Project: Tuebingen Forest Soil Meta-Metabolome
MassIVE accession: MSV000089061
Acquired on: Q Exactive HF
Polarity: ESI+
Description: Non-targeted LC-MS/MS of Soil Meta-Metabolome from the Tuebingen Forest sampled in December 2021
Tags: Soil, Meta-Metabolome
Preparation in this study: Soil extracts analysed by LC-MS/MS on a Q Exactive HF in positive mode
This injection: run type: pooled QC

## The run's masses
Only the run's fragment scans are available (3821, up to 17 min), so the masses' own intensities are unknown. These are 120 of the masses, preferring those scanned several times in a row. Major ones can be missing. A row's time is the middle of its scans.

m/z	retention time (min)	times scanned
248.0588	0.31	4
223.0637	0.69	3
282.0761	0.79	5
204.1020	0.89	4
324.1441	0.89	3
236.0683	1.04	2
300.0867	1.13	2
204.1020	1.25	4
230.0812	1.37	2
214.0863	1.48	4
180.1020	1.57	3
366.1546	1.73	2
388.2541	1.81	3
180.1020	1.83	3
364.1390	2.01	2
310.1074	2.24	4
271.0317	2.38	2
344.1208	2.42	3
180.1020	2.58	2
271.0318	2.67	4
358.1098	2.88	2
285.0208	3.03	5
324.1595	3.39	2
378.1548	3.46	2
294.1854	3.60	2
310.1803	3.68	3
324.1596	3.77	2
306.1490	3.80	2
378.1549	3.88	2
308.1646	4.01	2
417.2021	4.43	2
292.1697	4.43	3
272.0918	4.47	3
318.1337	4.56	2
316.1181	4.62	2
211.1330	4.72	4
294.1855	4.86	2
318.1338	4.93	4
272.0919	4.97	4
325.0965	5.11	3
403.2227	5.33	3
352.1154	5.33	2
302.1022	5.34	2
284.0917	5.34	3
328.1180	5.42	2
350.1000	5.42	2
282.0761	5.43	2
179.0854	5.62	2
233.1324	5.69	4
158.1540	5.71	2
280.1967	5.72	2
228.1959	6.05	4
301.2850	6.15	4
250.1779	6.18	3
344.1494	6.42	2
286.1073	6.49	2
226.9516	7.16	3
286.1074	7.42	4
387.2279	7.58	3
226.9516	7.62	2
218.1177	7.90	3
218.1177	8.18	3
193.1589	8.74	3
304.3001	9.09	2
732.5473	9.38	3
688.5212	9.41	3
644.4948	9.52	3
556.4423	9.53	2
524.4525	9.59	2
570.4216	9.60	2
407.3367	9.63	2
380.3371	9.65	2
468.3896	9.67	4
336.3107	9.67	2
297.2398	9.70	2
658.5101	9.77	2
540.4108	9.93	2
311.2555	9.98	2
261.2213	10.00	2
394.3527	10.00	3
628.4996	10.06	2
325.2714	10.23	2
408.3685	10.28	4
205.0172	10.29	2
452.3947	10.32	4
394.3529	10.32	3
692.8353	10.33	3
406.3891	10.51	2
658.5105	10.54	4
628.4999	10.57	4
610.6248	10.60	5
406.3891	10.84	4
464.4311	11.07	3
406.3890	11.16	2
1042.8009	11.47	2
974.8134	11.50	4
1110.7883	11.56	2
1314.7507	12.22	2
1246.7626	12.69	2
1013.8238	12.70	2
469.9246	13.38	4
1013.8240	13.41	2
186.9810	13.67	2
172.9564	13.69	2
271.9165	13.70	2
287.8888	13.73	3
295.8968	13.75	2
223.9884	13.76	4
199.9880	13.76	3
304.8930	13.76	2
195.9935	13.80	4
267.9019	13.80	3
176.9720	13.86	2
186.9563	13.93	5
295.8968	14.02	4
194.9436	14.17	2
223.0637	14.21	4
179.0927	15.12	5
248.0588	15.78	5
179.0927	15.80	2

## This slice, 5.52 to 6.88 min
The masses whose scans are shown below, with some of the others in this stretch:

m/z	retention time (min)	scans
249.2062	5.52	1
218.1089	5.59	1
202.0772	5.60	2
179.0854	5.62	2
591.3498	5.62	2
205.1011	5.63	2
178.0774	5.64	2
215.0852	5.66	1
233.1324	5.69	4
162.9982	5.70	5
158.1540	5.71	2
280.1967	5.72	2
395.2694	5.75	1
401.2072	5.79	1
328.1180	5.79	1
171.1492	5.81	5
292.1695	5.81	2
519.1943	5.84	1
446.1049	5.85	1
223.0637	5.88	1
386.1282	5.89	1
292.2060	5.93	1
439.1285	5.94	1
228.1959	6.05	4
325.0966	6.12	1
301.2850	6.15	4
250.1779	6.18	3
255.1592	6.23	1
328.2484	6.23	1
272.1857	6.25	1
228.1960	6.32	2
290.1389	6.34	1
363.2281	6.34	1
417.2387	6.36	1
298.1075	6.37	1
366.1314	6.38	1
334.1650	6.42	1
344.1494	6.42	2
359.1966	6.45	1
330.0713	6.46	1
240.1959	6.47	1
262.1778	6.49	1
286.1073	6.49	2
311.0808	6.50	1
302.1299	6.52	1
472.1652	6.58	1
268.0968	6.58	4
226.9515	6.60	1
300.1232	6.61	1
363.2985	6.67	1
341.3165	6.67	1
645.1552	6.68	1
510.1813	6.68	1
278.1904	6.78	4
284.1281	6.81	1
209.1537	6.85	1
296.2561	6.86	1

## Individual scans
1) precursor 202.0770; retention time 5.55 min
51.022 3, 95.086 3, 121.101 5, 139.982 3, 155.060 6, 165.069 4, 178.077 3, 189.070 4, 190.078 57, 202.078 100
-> Unassigned.

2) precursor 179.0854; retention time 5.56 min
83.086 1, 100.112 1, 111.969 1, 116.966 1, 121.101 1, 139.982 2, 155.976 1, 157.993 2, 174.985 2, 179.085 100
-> The ion is C14H11+. Possibly formed in the source.

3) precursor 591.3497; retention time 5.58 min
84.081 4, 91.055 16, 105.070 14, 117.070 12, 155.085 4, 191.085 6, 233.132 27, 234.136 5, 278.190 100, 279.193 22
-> Candidate ion formulas, none certain: C29H55N2O6S2+, score 0.13. Small ions: 117.070 C9H9+, 105.070 C8H9+, 91.055 C7H7+. Commonly read as 91.055 (benzyl or tropylium), though other structures fit.

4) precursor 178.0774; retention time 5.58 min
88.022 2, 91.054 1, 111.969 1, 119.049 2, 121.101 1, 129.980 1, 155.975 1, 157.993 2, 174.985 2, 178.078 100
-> No annotation.

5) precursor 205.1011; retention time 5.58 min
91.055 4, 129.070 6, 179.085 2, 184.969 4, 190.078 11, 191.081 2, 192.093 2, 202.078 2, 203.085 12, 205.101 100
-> The ion is C16H13+.
Peaks:
205.101 precursor
192.093 C15H12+•
190.078 C15H10+•
179.085 C14H11+ (loss of C2H2)
129.070 C10H9+ (loss of C6H4)
91.055 C7H7+ (loss of C9H6)

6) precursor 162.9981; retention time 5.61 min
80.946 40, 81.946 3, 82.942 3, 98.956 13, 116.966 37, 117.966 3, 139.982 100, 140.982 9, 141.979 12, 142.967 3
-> Reads as inorganic or metal-containing ion.

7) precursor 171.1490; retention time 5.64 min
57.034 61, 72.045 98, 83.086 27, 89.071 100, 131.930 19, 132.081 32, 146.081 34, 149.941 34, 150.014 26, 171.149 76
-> C9H19N2O+; most likely C9H18N2O as [M+H]+. No structure assigned.
Peaks:
171.149 precursor
89.071 C3H9N2O+ (loss of C6H10)
83.086 C6H11+ (loss of C3H8N2O)
72.045 C3H6NO+ (loss of C6H13N)
57.034 C3H5O+ (loss of C6H14N2)

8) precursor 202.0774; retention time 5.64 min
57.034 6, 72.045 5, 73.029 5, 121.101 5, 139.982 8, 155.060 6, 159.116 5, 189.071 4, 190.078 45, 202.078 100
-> Not annotated.

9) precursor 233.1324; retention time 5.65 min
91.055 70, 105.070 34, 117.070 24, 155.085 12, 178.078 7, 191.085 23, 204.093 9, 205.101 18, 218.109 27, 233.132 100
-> The ion is C18H17+.
Peaks:
233.132 precursor
218.109 C17H14+•
205.101 C16H13+ (loss of C2H4)
204.093 C16H12+•
191.085 C15H11+ (loss of C3H6)
155.085 C12H11+ (loss of C6H6)
117.070 C9H9+ (loss of C9H8)
105.070 C8H9+ (loss of C10H8)
91.055 C7H7+ (loss of C11H10)

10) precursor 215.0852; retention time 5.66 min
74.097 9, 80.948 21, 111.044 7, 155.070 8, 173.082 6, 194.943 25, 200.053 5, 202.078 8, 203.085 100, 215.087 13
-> Candidate ion formulas, none certain: C17H11+, score 0.34; C9H15N2O2S+, score 0.11. Small ions: 111.044 C6H7O2+, 74.097 C4H12N+.

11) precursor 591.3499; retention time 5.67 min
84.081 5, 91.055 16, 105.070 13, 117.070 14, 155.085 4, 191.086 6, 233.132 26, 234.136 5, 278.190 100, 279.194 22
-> Candidate ion formulas, none certain: C29H55N2O6S2+, score 0.13. Small ions: 117.070 C9H9+, 105.070 C8H9+, 91.055 C7H7+. Commonly read as 91.055 (benzyl or tropylium), though other structures fit.

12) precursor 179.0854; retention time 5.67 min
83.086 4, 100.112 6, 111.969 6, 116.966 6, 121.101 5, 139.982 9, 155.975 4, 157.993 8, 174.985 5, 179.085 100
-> Small ions: 100.112 C6H14N+, 83.086 C6H11+.

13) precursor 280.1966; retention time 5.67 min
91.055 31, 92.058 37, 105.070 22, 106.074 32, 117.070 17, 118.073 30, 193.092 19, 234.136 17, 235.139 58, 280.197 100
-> Precursor loses C2H7N to 235.139.

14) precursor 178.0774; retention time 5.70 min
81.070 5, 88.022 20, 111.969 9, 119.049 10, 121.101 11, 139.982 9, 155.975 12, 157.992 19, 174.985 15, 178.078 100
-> Unknown.

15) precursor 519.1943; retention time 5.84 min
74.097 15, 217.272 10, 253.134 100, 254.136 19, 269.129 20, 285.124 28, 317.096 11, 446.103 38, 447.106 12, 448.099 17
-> Small ions: 74.097 C4H12N+.

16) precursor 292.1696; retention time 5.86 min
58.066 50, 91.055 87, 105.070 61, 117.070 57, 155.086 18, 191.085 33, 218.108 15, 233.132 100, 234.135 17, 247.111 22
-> C20H22NO+; most likely C20H21NO as [M+H]+. No structure assigned. Likely class: Dibenzocycloheptenes.
Peaks:
247.111 C18H15O+ (loss of C2H7N)
233.132 C18H17+ (loss of C2H5NO)
191.085 C15H11+ (loss of C5H11NO)
155.086 C12H11+ (loss of C8H11NO)
117.070 C9H9+ (loss of C11H13NO)
105.070 C8H9+ (loss of C12H13NO)
91.055 C7H7+
58.066 C3H8N+

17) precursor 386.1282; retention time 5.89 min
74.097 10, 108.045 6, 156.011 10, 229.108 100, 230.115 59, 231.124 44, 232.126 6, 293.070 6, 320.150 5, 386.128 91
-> C18H20N5O3S+; most likely C18H19N5O3S as [M+H]+. No structure assigned. Likely class: Benzene and substituted derivatives.
Ranked candidates for C18H19N5O3S [M+H]+:
Nc1ccc(S(=O)(=O)Nc2nc3ccccc3nc2N2CCOCC2)cc1: 0.11
other: 0.89
Peaks:
386.128 precursor
293.070 C12H13N4O3S+ (loss of C6H7N)
231.124 C12H15N4O+ (loss of C6H5NO2S)
229.108 C12H13N4O+ (loss of C6H7NO2S)
156.011 C6H6NO2S+
108.045 C6H6NO+
74.097 C4H12N+

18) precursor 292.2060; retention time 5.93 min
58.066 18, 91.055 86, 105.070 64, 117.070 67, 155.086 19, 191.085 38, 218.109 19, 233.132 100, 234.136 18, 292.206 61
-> C21H26N+; most likely C21H25N as [M+H]+. No structure assigned. Likely class: Dibenzocycloheptenes.
Ranked candidates:
CCN(C)CCC=C1c2ccccc2CCc2ccccc21 as [M+H]+: 0.44
CC(C)NCCC=C1c2ccccc2CCc2ccccc21 as [M+H]+: 0.17
C[N+](C)(C)CCC=C1c2ccccc2CCc2ccccc21 as [M]+: 0.06
other: 0.33
Peaks:
292.206 precursor
233.132 C18H17+ (loss of C3H9N)
218.109 C17H14+•
191.085 C15H11+ (loss of C6H15N)
155.086 C12H11+ (loss of C9H15N)
117.070 C9H9+ (loss of C12H17N)
105.070 C8H9+ (loss of C13H17N)
91.055 C7H7+
58.066 C3H8N+

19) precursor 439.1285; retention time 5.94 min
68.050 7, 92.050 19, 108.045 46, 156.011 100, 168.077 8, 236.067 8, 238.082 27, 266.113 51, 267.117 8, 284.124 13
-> C18H23N4O7S+; most likely C18H22N4O7S as [M+H]+. No structure assigned. Likely class: Benzene and substituted derivatives.
Peaks:
284.124 C12H18N3O5+ (loss of C6H5NO2S)
266.113 C12H16N3O4+ (loss of C6H7NO3S)
238.082 C10H12N3O4+
236.067 C10H10N3O4+
168.077 C7H10N3O2+
156.011 C6H6NO2S+
108.045 C6H6NO+
92.050 C6H6N+
68.050 C4H6N+

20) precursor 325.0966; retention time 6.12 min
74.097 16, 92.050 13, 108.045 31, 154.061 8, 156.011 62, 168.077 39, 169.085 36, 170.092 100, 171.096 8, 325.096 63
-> C13H17N4O4S+; most likely C13H16N4O4S as [M+H]+. No structure assigned. Likely class: Benzene and substituted derivatives.
Ranked candidates for C13H16N4O4S [M+H]+:
COc1cc(N(C)S(=O)(=O)c2ccc(N)cc2)nc(OC)n1: 0.24
COc1cc(OC)nc(N(C)S(=O)(=O)c2ccc(N)cc2)n1: 0.06
other: 0.70
Peaks:
325.096 precursor
170.092 C7H12N3O2+ (loss of C6H5NO2S)
169.085 C7H11N3O2+•
168.077 C7H10N3O2+ (loss of C6H7NO2S)
156.011 C6H6NO2S+ (loss of C7H11N3O2)
154.061 C6H8N3O2+ (loss of C7H9NO2S)
108.045 C6H6NO+
92.050 C6H6N+
74.097 C4H12N+

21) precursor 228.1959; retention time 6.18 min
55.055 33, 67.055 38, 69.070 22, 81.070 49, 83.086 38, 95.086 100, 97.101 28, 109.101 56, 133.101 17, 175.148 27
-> The ion is C13H26NO2+.
Peaks:
175.148 C13H19+ (loss of 2 H2O + NH3)
133.101 C10H13+
109.101 C8H13+ (loss of C5H13NO2)
97.101 C7H13+ (loss of C6H13NO2)
95.086 C7H11+ (loss of C6H15NO2)
83.086 C6H11+ (loss of C7H15NO2)
81.070 C6H9+ (loss of C7H17NO2)
69.070 C5H9+ (loss of C8H17NO2)
67.055 C5H7+ (loss of C8H19NO2)
55.055 C4H7+ (loss of C9H19NO2)

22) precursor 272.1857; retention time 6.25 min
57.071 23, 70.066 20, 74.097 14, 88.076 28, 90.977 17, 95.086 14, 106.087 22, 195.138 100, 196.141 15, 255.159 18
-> The ion is C14H26NO4+.
Ranked candidates for C14H22O4 [M+NH4]+:
4-octyl-3,3a,4,6a-tetrahydrofuro[2,3-c]furan-2,6-dione, CCCCCCCCC1OC(=O)C2OC(=O)CC12: 0.12
other: 0.88
Peaks:
255.159 C14H23O4+ (loss of NH3)
195.138 C12H19O2+ (loss of C2H7NO2)
106.087 C4H12NO2+ (loss of C10H14O2)
95.086 C7H11+ (loss of C7H15NO4)
88.076 C4H10NO+ (loss of C10H16O3)
74.097 C4H12N+ (loss of C10H14O4)
70.066 C4H8N+
57.071 C4H9+

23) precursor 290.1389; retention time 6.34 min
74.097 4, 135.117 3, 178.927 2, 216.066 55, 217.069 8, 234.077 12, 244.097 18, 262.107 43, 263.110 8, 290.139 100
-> C16H20NO4+; most likely C16H19NO4 as [M+H]+. No structure assigned.
Peaks:
290.139 precursor
262.107 C14H16NO4+ (loss of C2H4)
244.097 C14H14NO3+ (loss of C2H6O)
234.077 C12H12NO4+ (loss of C4H8)
216.066 C12H10NO3+ (loss of C4H10O)
135.117 C10H15+ (loss of C6H5NO4)
74.097 C4H12N+

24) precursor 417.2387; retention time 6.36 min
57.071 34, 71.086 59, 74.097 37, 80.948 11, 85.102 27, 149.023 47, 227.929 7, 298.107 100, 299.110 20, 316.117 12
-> Ion formula probably C23H33N2O5+.
Peaks:
149.023 C8H5O3+
85.102 C6H13+
74.097 C4H12N+
71.086 C5H11+
57.071 C4H9+

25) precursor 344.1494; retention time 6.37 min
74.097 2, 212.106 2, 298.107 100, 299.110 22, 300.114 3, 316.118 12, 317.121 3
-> C19H22NO5+; most likely C19H21NO5 as [M+H]+. No structure assigned.
Peaks:
316.118 C17H18NO5+ (loss of C2H4)
298.107 C17H16NO4+ (loss of C2H6O)

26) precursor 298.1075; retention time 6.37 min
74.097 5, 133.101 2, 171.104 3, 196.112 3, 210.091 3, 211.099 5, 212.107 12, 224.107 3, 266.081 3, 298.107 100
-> C17H16NO4+; most likely C17H15NO4 as [M+H]+. No structure assigned.
Peaks:
298.107 precursor
266.081 C16H12NO3+ (loss of CH4O)
224.107 C15H14NO+ (loss of C2H2O3)
212.107 C14H14NO+ (loss of C3H2O3)
211.099 C14H13NO+•
210.091 C14H12NO+ (loss of C3H4O3)
196.112 C14H14N+ (loss of C3H2O4)
171.104 C12H13N+•

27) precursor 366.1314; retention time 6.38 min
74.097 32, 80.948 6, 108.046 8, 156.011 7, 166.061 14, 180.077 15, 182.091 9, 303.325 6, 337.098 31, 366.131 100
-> Elutes with scan 25, and the two masses fit one molecule, C19H21NO5, as [M+H]+ there and [M+Na]+ here. So this ion is probably C19H21NNaO5+.
Peaks:
366.131 precursor
74.097 C4H12N+

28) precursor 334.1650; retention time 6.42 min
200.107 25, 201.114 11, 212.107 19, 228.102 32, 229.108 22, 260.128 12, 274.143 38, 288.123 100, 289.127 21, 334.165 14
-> C18H24NO5+; most likely C18H23NO5 as [M+H]+. No structure assigned.
Peaks:
334.165 precursor
288.123 C16H18NO4+ (loss of C2H6O)
274.143 C16H20NO3+ (loss of C2H4O2)
260.128 C15H18NO3+ (loss of C3H6O2)
229.108 C11H17O5+ (loss of C7H7N)
228.102 C14H14NO2+ (loss of C4H10O3)
212.107 C14H14NO+ (loss of C4H10O4)
200.107 C13H14NO+ (loss of C5H10O4)

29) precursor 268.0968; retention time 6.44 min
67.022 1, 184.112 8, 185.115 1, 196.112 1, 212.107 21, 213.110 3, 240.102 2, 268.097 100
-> The ion is C16H14NO3+. Likely class: Coumarins and derivatives.
Peaks:
268.097 precursor
240.102 C15H14NO2+ (loss of CO)
212.107 C14H14NO+ (loss of C2O2)
184.112 C13H14N+ (loss of C3O3)

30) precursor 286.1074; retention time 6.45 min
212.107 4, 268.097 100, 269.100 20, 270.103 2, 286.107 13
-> The ion is C16H16NO4+. Likely class: Coumarins and derivatives.
Peaks:
286.107 precursor
268.097 C16H14NO3+ (loss of H2O)

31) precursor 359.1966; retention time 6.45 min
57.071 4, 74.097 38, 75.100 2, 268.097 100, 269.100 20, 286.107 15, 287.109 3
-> Candidate ion formulas, none certain: C20H27N2O4+, score 0.19. Small ions: 74.097 C4H12N+.

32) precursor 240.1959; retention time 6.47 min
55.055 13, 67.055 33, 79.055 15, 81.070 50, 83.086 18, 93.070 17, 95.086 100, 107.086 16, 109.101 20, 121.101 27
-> The ion is C14H26NO2+.
Peaks:
121.101 C9H13+ (loss of C5H13NO2)
109.101 C8H13+ (loss of C6H13NO2)
107.086 C8H11+ (loss of C6H15NO2)
95.086 C7H11+ (loss of C7H15NO2)
93.070 C7H9+ (loss of C7H17NO2)
83.086 C6H11+ (loss of C8H15NO2)
81.070 C6H9+ (loss of C8H17NO2)
79.055 C6H7+ (loss of C8H19NO2)
67.055 C5H7+ (loss of C9H19NO2)
55.055 C4H7+ (loss of C10H19NO2)

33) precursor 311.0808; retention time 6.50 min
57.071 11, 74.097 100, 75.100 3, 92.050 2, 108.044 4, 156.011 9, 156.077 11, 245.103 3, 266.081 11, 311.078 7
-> Ion formula probably C12H15N4O4S+.

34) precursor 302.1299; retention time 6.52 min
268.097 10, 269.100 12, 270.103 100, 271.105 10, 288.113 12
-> Ion formula probably C19H16N3O+.
Peaks:
288.113 C18H14N3O+ (loss of CH2)
270.103 C18H12N3+ (loss of CH4O)

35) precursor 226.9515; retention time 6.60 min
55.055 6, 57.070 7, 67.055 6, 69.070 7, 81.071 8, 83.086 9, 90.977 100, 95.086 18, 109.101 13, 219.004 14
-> Reads as salt cluster ion.

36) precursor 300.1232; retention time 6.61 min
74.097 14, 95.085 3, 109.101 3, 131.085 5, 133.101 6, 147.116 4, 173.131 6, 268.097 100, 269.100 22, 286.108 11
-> C17H18NO4+; most likely C17H17NO4 as [M+H]+. No structure assigned.
Peaks:
286.108 C16H16NO4+ (loss of CH2)
268.097 C16H14NO3+ (loss of CH4O)
133.101 C10H13+ (loss of C7H5NO4)
131.085 C10H11+ (loss of C7H7NO4)

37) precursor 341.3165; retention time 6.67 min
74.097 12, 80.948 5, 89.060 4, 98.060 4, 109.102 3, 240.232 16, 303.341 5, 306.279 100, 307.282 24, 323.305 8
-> A weak lead: FA 18:1;O amide of ethylenediamine, C20H40N2O2, [M+H]+.
Peaks:
306.279 C20H36NO+ (loss of H2O + NH3)
240.232 C15H30NO+ (loss of C5H11NO)
98.060 C5H8NO+
74.097 C4H12N+

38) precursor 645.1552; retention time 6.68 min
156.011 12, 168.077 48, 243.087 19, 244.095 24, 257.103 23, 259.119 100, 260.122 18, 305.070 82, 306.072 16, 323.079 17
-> Ion formula probably C26H29N8O8S2+.
Peaks:
168.077 C7H10N3O2+
156.011 C6H6NO2S+

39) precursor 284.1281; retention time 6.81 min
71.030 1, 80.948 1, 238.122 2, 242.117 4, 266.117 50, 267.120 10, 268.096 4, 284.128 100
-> C17H18NO3+; most likely C17H17NO3 as [M+H]+. No structure assigned.
Ranked candidates for C17H17NO3 [M+H]+:
Coumarin 334, CC(=O)c1cc2cc3c4c(c2oc1=O)CCCN4CCC3: 0.40
O=C1CC2c3ccccc3CCN2C2=C1C(=O)C(O)CC2: 0.11
O=C1CCC23OC=CC2C2(O)CCCc4cccc(c42)N13: 0.03
COc1ccc2c(c1)CCN1C3=C(C(=O)CC3)C(=O)CC21: 0.03
other: 0.43
Peaks:
284.128 precursor
266.117 C17H16NO2+ (loss of H2O)
242.117 C15H16NO2+ (loss of C2H2O)

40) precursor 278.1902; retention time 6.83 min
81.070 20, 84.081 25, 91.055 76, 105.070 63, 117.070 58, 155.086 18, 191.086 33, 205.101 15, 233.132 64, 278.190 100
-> The ion is C20H24N+.
Peaks:
278.190 precursor
233.132 C18H17+ (loss of C2H7N)
205.101 C16H13+ (loss of C4H11N)
191.086 C15H11+ (loss of C5H13N)
155.086 C12H11+ (loss of C8H13N)
117.070 C9H9+ (loss of C11H15N)
105.070 C8H9+ (loss of C12H15N)
91.055 C7H7+ (loss of C13H17N)
84.081 C5H10N+ (loss of C15H14)
81.070 C6H9+ (loss of C14H15N)

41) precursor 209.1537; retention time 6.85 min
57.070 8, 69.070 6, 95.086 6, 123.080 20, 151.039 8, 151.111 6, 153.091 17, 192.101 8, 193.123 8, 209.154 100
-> The ion is C13H21O2+.
Ranked candidates for C13H20O2 [M+H]+:
CC(=O)C=CC12OC1(C)CCCC2(C)C: 0.24
prop-2-enyl 3,5,6-trimethylcyclohex-3-ene-1-carboxylate, C=CCOC(=O)C1CC(C)=CC(C)C1C: 0.04
other: 0.72
Peaks:
209.154 precursor
193.123 C12H17O2+ (loss of CH4)
153.091 C9H13O2+ (loss of C4H8)
151.111 C10H15O+ (loss of C3H6O)
123.080 C8H11O+ (loss of C5H10O)
95.086 C7H11+ (loss of C6H10O2)
69.070 C5H9+ (loss of C8H12O2)
57.070 C4H9+ (loss of C9H12O2)

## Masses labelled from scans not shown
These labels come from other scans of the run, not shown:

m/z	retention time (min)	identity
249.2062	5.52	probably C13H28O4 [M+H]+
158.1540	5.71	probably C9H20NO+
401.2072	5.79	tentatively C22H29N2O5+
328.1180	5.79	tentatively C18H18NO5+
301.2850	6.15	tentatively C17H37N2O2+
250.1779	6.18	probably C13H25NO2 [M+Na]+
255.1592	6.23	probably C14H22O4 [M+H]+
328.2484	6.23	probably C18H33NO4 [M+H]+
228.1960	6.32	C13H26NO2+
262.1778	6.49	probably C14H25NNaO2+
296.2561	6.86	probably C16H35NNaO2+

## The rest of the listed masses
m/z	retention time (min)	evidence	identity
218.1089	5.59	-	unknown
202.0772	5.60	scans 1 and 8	unknown
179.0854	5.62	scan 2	probably C14H11+
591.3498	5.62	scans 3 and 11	unknown
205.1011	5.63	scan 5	C16H13+
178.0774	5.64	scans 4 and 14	unknown
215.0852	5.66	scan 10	unknown
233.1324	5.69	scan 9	C18H17+
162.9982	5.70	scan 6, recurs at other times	probably an inorganic or metal-containing ion (perhaps background, or a peak's tail)
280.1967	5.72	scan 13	unknown
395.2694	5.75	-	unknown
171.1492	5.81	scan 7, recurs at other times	probably C9H18N2O [M+H]+ (perhaps background, or a peak's tail)
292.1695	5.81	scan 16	probably C20H21NO [M+H]+
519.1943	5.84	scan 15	unknown
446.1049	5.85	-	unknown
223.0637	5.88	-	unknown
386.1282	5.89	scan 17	probably C18H19N5O3S [M+H]+
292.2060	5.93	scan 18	probably C21H25N [M+H]+
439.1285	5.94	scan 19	probably C18H22N4O7S [M+H]+
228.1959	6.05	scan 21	C13H26NO2+
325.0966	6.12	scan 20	probably C13H16N4O4S [M+H]+
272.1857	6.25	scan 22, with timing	probably [M+NH4]+ of the molecule that gives 255.1592 (C14H22O4)
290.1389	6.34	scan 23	probably C16H19NO4 [M+H]+
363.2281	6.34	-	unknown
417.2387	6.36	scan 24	tentatively C23H33N2O5+
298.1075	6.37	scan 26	probably C17H15NO4 [M+H]+
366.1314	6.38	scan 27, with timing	probably [M+Na]+ of the molecule that gives 344.1494 (C19H21NO5)
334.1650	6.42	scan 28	probably C18H23NO5 [M+H]+
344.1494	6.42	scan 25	probably C19H21NO5 [M+H]+
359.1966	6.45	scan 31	unknown
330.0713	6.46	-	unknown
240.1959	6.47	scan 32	C14H26NO2+
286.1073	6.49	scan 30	C16H16NO4+
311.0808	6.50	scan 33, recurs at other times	tentatively C12H15N4O4S+ (perhaps background, or a peak's tail)
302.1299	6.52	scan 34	tentatively C19H16N3O+
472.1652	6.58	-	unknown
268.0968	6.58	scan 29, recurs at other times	C16H14NO3+ (perhaps background, or a peak's tail)
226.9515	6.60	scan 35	probably a salt cluster ion
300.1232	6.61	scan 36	probably C17H17NO4 [M+H]+
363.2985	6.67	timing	probably [M+Na]+ of the molecule that gives 341.3165 (tentatively FA 18:1;O amide of ethylenediamine)
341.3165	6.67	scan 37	tentatively FA 18:1;O amide of ethylenediamine, C20H40N2O2 [M+H]+
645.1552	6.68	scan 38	tentatively C26H29N8O8S2+
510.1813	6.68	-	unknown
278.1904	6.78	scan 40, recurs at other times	C20H24N+ (perhaps background, or a peak's tail)
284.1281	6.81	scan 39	probably C17H17NO3 [M+H]+
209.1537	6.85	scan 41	C13H21O2+

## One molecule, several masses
- At 6.23 min, 2 masses probably come from one molecule, C14H22O4: 255.1592 [M+H]+ and 272.1857 [M+NH4]+.
- At 6.42 min, 2 masses probably come from one molecule, C19H21NO5: 344.1494 [M+H]+ and 366.1314 [M+Na]+.
- At 6.67 min, 2 masses probably come from one molecule, tentatively FA 18:1;O amide of ethylenediamine (C20H40N2O2): 341.3165 [M+H]+ and 363.2985 [M+Na]+.